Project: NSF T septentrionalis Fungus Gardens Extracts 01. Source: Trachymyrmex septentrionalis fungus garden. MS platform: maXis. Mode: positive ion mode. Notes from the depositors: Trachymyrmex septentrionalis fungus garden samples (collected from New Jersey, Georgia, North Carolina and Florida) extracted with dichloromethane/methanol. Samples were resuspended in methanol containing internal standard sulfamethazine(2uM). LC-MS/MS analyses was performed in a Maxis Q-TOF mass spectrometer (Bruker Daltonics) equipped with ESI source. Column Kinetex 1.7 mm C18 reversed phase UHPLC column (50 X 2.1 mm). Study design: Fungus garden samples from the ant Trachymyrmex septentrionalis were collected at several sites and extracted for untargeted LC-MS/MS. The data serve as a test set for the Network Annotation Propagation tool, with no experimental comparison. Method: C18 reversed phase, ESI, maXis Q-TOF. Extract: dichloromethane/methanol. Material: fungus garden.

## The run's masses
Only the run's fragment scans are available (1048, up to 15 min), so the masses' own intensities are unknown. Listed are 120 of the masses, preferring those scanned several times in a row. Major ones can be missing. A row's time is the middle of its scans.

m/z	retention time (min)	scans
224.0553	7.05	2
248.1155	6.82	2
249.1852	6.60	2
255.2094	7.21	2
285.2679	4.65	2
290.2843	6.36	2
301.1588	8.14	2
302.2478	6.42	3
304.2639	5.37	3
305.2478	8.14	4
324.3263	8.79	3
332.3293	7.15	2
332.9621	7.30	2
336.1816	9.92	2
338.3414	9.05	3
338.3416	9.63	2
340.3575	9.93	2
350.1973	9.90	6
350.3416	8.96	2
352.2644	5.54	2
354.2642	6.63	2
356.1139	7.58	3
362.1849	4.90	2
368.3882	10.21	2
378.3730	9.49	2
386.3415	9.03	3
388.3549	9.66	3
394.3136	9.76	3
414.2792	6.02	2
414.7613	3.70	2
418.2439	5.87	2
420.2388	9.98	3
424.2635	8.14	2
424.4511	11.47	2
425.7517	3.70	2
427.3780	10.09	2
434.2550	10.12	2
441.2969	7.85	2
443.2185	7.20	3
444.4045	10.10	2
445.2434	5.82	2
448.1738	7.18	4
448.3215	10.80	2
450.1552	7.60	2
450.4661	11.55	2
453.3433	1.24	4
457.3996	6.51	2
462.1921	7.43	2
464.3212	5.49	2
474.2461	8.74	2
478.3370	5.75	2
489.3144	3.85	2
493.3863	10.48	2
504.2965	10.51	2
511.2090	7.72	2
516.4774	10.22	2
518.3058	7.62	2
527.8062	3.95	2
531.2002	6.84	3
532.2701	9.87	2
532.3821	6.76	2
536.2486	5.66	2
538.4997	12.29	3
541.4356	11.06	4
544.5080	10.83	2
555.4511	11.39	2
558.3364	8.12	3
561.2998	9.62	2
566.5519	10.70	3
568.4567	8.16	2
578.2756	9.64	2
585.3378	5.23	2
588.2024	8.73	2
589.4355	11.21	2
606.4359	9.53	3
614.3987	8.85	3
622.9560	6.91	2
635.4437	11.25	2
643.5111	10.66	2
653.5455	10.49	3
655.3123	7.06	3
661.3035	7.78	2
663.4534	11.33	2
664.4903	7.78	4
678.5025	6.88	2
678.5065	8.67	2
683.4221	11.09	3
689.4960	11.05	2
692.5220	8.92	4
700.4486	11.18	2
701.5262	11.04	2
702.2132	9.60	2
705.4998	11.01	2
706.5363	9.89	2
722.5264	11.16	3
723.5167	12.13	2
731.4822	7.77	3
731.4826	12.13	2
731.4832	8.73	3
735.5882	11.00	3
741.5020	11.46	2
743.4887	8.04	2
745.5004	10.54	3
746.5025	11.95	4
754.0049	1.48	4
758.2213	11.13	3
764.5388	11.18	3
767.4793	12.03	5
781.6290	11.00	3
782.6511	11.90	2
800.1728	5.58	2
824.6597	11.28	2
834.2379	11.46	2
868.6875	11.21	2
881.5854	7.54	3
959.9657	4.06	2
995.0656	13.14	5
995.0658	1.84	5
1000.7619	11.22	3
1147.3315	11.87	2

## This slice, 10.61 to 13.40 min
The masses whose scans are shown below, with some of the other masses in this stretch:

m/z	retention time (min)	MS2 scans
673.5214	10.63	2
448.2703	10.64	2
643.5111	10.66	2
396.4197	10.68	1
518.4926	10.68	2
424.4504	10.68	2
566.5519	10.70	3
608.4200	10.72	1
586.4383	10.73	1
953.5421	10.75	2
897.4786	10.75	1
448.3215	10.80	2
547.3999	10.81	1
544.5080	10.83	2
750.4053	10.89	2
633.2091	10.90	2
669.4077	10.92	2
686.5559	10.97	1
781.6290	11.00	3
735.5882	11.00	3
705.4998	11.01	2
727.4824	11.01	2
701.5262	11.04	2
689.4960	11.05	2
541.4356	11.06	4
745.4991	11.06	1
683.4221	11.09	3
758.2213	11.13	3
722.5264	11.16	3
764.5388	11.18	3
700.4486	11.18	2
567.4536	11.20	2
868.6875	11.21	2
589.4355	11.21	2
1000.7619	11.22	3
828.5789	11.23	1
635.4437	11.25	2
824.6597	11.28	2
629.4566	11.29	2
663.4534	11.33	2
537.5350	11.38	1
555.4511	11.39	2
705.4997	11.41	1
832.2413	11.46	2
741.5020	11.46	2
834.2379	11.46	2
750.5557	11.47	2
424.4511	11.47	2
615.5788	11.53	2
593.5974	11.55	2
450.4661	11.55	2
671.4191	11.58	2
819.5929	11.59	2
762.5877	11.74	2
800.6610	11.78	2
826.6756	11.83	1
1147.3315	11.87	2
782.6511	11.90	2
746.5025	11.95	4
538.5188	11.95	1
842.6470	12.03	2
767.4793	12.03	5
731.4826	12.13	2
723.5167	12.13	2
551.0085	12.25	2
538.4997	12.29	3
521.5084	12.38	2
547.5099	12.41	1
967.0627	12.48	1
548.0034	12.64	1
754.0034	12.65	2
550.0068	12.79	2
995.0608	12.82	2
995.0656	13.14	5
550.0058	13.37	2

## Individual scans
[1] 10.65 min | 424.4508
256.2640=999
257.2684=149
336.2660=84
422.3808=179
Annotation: C28H58NO+; most likely C28H57NO as [M+H]+. No structure assigned. (p = 0.89).
Annotated peaks: 256.2640 C16H34NO+
Candidates for C28H57NO [M+H]+, with the chance of each: N-dodecylhexadecanamide, CCCCCCCCCCCCCCCC(=O)NCCCCCCCCCCCC (21%) | not listed (79%)

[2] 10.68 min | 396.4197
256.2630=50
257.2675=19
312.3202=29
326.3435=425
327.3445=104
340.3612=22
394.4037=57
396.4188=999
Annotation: Best ion formula, uncertain: C26H54NO+. A better scan would help confirm this.

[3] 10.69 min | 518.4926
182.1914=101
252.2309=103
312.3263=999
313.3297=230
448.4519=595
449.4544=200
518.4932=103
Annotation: Best ion formula, uncertain: C34H64NO2+. A better scan would help confirm this. (p = 0.80).
Annotated peaks: 518.4932 precursor | 448.4519 C30H58NO+ loss of C4H6O | 312.3263 C20H42NO+ | 252.2309 C16H30NO+

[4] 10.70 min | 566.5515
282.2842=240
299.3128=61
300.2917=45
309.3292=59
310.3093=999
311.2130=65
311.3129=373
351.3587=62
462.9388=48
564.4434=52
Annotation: A weak lead: Cer 36:1;O2, C36H71NO3, [M+H]+. A better scan would help confirm this. (p = 0.53).
Annotated peaks: 310.3093 C20H40NO+

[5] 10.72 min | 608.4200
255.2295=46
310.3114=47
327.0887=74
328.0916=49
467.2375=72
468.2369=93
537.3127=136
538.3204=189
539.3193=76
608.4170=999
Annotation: Best ion formula, uncertain: C36H60NNaO3P+. This ion alone may not settle the call.

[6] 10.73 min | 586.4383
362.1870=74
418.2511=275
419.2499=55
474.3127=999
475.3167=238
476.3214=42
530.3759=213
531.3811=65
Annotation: C36H61NO3P+; most likely C36H60NO3P as [M+H]+. No structure assigned. (p = 0.82). Likely class: Benzene and substituted derivatives.
Annotated peaks: 530.3759 C32H53NO3P+ loss of C4H8 | 474.3127 C28H45NO3P+ | 418.2511 C24H37NO3P+ | 362.1870 C20H29NO3P+
Candidates for C36H60NO3P [M+H]+, with the chance of each: CCCCN(CCCC)P(=O)(Oc1ccc(C(C)(C)C)cc1C(C)(C)C)Oc1ccc(C(C)(C)C)cc1C(C)(C)C (in silico) (11%) | CC(C)(C)c1cc(C(C)(C)C)c(OP(N)(=O)Oc2c(C(C)(C)C)cc(C(C)(C)C)cc2C(C)(C)C)c(C(C)(C)C)c1 (in silico) (3%) | not listed (86%)

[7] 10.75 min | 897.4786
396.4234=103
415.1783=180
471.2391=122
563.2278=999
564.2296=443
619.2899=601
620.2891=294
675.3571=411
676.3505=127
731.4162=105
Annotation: Best ion formula, uncertain: C53H69O12+. (p = 0.57).
Annotated peaks: 731.4162 C44H59O9+ | 619.2899 C36H43O9+ | 563.2278 C32H35O9+ | 471.2391 C27H35O7+
Candidates for C53H68O12 [M+H]+, with the chance of each: CC(C)(C)c1cc(CCC(=O)OCC(COC(=O)CCc2ccc(O)cc2)(COC(=O)CCc2ccc(O)cc2)COC(=O)CCc2cc(C(C)(C)C)c(O)c(C(C)(C)C)c2)ccc1O (in silico) (14%) | not listed (86%)

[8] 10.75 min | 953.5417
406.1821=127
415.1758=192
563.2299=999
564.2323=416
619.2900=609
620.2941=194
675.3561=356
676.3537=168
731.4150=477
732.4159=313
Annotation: Best ion formula, uncertain: C56H74N4NaO8+. This ion alone may not settle the call. (p = 0.51).
Annotated peaks: 676.3537 C36H51N3NaO8+

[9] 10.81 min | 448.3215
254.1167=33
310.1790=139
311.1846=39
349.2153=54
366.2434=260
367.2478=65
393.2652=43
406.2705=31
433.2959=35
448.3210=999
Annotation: Tentative formulas, best first: C30H42NO2+ 0.64. Assuming C30H42NO2+: fragments: 366.2434 C24H32NO2+, 349.2153 C24H29O2+, 310.1790 C20H24NO2+, 254.1167 C16H16NO2+. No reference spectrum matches.

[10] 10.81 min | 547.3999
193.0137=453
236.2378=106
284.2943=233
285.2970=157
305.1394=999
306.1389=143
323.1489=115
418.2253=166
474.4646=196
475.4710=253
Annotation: C33H55O6+; most likely C33H54O6 as [M+H]+. No structure assigned. (p = 0.86). Likely class: Benzene and substituted derivatives.
Annotated peaks: 323.1489 C17H23O6+ | 305.1394 C17H21O5+ | 193.0137 C9H5O5+

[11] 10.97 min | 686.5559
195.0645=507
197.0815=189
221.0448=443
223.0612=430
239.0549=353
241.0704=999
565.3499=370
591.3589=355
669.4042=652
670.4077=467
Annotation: Best ion formula, uncertain: C39H76NO8+. A better scan would help confirm this. Much of the strong signal is not assigned to this ion.

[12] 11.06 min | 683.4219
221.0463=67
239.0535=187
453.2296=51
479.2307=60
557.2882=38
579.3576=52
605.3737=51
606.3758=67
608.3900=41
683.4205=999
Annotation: Losses from the precursor: C2H5NO2 to 608.3900, C6H6 to 605.3737. No confident formula. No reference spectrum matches.

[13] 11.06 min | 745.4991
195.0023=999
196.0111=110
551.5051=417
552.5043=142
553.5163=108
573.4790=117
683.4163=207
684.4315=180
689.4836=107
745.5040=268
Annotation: C38H75NaO10P+; most likely C38H75O10P as [M+Na]+. No structure assigned. (p = 0.88). Likely class: Glycerophospholipids.
Annotated peaks: 745.5040 precursor | 553.5163 C35H69O4+ | 551.5051 C35H67O4+ | 195.0023 C3H9NaO6P+

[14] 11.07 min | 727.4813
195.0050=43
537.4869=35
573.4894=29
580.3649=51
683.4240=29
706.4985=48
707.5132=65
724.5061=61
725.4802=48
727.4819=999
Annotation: Best ion formula, uncertain: C45H69NaO4P+. This ion alone may not settle the call.

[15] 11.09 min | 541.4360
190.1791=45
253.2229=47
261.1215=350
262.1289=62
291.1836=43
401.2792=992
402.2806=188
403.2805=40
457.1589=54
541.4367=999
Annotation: Best ion formula, uncertain: C30H63NaO4P+. A better scan would help confirm this. (p = 0.69).
Annotated peaks: 541.4367 precursor | 401.2792 C20H43NaO4P+ | 261.1215 C10H23NaO4P+

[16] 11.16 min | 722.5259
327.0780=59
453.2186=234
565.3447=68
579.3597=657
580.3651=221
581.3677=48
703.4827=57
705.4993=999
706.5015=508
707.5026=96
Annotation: Best ion formula, uncertain: C45H73NO4P+. This ion alone may not settle the call. (p = 0.58).
Annotated peaks: 705.4993 C45H70O4P+ loss of NH3 | 579.3597 C36H52O4P+ | 565.3447 C35H50O4P+ | 453.2186 C27H34O4P+ | 327.0780 C18H16O4P+

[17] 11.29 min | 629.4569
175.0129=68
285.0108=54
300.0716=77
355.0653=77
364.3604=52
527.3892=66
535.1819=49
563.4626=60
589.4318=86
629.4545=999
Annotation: Best ion formula, uncertain: C40H62NaO4+. This ion alone may not settle the call.

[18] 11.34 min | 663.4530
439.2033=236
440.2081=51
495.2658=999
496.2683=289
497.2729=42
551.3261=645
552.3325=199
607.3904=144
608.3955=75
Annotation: Level 2: Tris(2,4-di-tert-butylphenyl)phosphate | C42H63O4P | [M+H]+ | CC(C)(C)c1ccc(OP(=O)(Oc2ccc(C(C)(C)C)cc2C(C)(C)C)Oc2ccc(C(C)(C)C)cc2C(C)(C)C)c(C(C)(C)C)c1. (Organic phosphoric acids and derivatives).
Annotated peaks: 607.3904 C38H56O4P+ loss of C4H8 | 551.3261 C34H48O4P+ | 495.2658 C30H40O4P+ | 439.2033 C26H32O4P+

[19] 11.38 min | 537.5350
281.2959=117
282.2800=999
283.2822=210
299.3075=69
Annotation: Tentatively N-[2-(hexadecanoylamino)ethyl]hexadecanamide, CCCCCCCCCCCCCCCC(=O)NCCNC(=O)CCCCCCCCCCCCCCC or a related isomer (C34H68N2O2, [M+H]+). (p = 0.68).
Annotated peaks: 282.2800 C18H36NO+ | 281.2959 C18H37N2+

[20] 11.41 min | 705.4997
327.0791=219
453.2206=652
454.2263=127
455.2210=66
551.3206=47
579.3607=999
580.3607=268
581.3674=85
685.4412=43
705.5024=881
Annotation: Best ion formula, uncertain: C45H70O4P+. (p = 0.72).
Annotated peaks: 705.5024 precursor | 579.3607 C36H52O4P+ | 453.2206 C27H34O4P+
Candidates for C45H69O4P [M+H]+, with the chance of each: tris(4-nonylphenyl) phosphate, CCCCCCCCCc1ccc(OP(=O)(Oc2ccc(CCCCCCCCC)cc2)Oc2ccc(CCCCCCCCC)cc2)cc1 (9%) | tris(2-nonylphenyl) phosphate, CCCCCCCCCc1ccccc1OP(=O)(Oc1ccccc1CCCCCCCCC)Oc1ccccc1CCCCCCCCC (8%) | tris[2-(7-methyloctyl)phenyl] phosphate, CC(C)CCCCCCc1ccccc1OP(=O)(Oc1ccccc1CCCCCCC(C)C)Oc1ccccc1CCCCCCC(C)C (4%) | not listed (79%)

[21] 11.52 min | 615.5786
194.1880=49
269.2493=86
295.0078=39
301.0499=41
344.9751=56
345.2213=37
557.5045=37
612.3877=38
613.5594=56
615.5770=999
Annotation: Best ion formula, uncertain: C38H76N2NaO2+. This ion alone may not settle the call.

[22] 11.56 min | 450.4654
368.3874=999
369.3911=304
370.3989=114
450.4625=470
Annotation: Best ion formula, uncertain: C30H60NO+. A better scan would help confirm this. (p = 0.65).
Annotated peaks: 450.4625 precursor | 368.3874 C24H50NO+ loss of C6H10

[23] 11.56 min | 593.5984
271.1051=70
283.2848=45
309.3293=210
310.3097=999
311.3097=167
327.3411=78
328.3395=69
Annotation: C38H77N2O2+; most likely C38H76N2O2 as [M+H]+. No structure assigned. A better scan would help confirm this. (p = 0.74).
Annotated peaks: 310.3097 C20H40NO+
Candidates for C38H76N2O2 [M+H]+, with the chance of each: CCCCCCCCCCCCCCCCCC(=O)NCCNC(=O)CCCCCCCCCCCCCCCCC (41%) | CC(C)CCCCCCCCCCCCCCC(=O)NCCNC(=O)CCCCCCCCCCCCCCC(C)C (7%) | not listed (52%)

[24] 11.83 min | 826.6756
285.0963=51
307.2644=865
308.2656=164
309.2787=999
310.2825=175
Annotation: Best ion formula, uncertain: C48H92NO9+. This ion alone may not settle the call. (p = 0.57).
Annotated peaks: 309.2787 C20H37O2+ | 307.2644 C20H35O2+ | 285.0963 C13H17O7+

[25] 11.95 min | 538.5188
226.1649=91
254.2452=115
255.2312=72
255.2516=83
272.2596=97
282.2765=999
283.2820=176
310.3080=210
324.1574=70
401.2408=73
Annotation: Composition C34H68NO3+; not identified further. A better scan would help confirm this.

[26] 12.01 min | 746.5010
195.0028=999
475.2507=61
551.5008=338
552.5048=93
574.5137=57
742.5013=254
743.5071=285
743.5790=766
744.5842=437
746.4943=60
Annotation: Best ion formula, uncertain: C38H75NaO10P+. What was isolated is the M+1 isotope of that ion.

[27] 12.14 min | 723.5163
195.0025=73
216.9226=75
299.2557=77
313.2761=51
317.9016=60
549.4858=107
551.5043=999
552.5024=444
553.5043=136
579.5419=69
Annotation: C38H76O10P+; most likely C38H75O10P as [M+H]+. No structure assigned. (p = 1.00). Likely class: Glycerophospholipids.
Annotated peaks: 551.5043 C35H67O4+ | 549.4858 C35H65O4+

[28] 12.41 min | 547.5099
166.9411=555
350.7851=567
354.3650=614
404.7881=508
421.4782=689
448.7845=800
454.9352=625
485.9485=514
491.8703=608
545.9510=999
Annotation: Reads as inorganic or metal-containing ion. (p = 0.65)

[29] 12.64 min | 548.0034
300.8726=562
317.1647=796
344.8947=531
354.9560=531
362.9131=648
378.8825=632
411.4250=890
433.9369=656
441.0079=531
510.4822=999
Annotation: Reads as inorganic or metal-containing ion. (p = 0.65)

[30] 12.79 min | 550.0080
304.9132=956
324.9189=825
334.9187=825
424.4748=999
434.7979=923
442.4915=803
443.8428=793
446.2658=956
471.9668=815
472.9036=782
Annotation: Reads as inorganic or metal-containing ion. (p = 0.65)

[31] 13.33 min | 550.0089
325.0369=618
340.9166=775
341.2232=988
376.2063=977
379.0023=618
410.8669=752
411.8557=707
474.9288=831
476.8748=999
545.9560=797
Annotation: Reads as inorganic or metal-containing ion. (p = 0.65)

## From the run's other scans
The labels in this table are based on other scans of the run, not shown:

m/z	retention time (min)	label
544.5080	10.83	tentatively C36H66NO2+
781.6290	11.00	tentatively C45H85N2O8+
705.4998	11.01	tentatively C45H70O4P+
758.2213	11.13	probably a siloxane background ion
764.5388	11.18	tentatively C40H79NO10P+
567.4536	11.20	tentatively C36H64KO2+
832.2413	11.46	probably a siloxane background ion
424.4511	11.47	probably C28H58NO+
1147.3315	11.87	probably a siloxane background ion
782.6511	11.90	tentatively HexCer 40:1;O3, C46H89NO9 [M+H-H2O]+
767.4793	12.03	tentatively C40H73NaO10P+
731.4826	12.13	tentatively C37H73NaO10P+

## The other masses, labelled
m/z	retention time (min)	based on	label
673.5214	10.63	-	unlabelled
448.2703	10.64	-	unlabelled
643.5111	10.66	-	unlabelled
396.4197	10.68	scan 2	tentatively C26H54NO+
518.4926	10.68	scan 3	tentatively C34H64NO2+
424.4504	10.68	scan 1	probably C28H57NO [M+H]+
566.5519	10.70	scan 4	tentatively Cer 36:1;O2, C36H71NO3 [M+H]+
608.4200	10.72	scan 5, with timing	probably [M+Na]+ of the molecule that gives 586.4383 (C36H60NO3P)
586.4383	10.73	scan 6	probably C36H60NO3P [M+H]+
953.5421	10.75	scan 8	tentatively C56H74N4NaO8+
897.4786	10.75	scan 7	tentatively C53H69O12+
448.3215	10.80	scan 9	unlabelled
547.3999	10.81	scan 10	probably C33H54O6 [M+H]+
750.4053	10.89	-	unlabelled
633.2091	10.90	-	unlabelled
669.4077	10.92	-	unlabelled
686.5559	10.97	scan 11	tentatively C39H76NO8+ (the spectrum may be mixed)
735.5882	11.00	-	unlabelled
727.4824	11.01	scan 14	tentatively C45H69NaO4P+
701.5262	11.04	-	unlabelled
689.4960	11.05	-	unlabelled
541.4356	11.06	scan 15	tentatively C30H63NaO4P+
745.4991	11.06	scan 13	probably C38H75O10P [M+Na]+
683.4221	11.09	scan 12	unlabelled
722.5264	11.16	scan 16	tentatively C45H73NO4P+
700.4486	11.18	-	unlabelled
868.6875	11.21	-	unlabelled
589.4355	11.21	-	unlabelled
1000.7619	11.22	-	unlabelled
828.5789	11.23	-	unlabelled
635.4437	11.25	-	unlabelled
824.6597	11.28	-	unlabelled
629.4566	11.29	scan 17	tentatively C40H62NaO4+
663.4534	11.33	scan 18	putatively Tris(2,4-di-tert-butylphenyl)phosphate, C42H63O4P [M+H]+, usually a lab contaminant
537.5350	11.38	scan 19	tentatively N-[2-(hexadecanoylamino)ethyl]hexadecanamide or an isomer, C34H68N2O2 [M+H]+, usually a lab contaminant
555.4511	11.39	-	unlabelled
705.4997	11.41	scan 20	tentatively C45H70O4P+
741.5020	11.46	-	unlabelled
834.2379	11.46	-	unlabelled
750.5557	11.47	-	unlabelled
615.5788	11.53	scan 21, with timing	probably [M+Na]+ of the molecule that gives 593.5974 (C38H76N2O2)
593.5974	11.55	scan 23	probably C38H76N2O2 [M+H]+
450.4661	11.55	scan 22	tentatively C30H60NO+
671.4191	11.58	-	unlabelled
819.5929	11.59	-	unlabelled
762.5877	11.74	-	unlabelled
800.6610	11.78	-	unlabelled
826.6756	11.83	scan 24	tentatively C48H92NO9+
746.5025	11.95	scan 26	perhaps an isotope peak of C38H75NaO10P+
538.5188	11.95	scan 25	probably C34H68NO3+
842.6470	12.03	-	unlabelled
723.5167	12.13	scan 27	probably C38H75O10P [M+H]+
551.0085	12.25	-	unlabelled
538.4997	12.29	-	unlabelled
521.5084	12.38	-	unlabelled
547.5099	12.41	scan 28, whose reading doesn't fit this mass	unlabelled
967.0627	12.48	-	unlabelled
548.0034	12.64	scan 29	probably an inorganic or metal-containing ion
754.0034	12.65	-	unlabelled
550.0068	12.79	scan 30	probably an inorganic or metal-containing ion
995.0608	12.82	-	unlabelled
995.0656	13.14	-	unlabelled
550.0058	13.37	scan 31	probably an inorganic or metal-containing ion

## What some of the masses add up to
- At 10.73 min, 2 masses probably come from one molecule, C36H60NO3P: 586.4383 [M+H]+ and 608.4200 [M+Na]+.
- At 11.55 min, 2 masses probably come from one molecule, C38H76N2O2: 593.5974 [M+H]+ and 615.5788 [M+Na]+.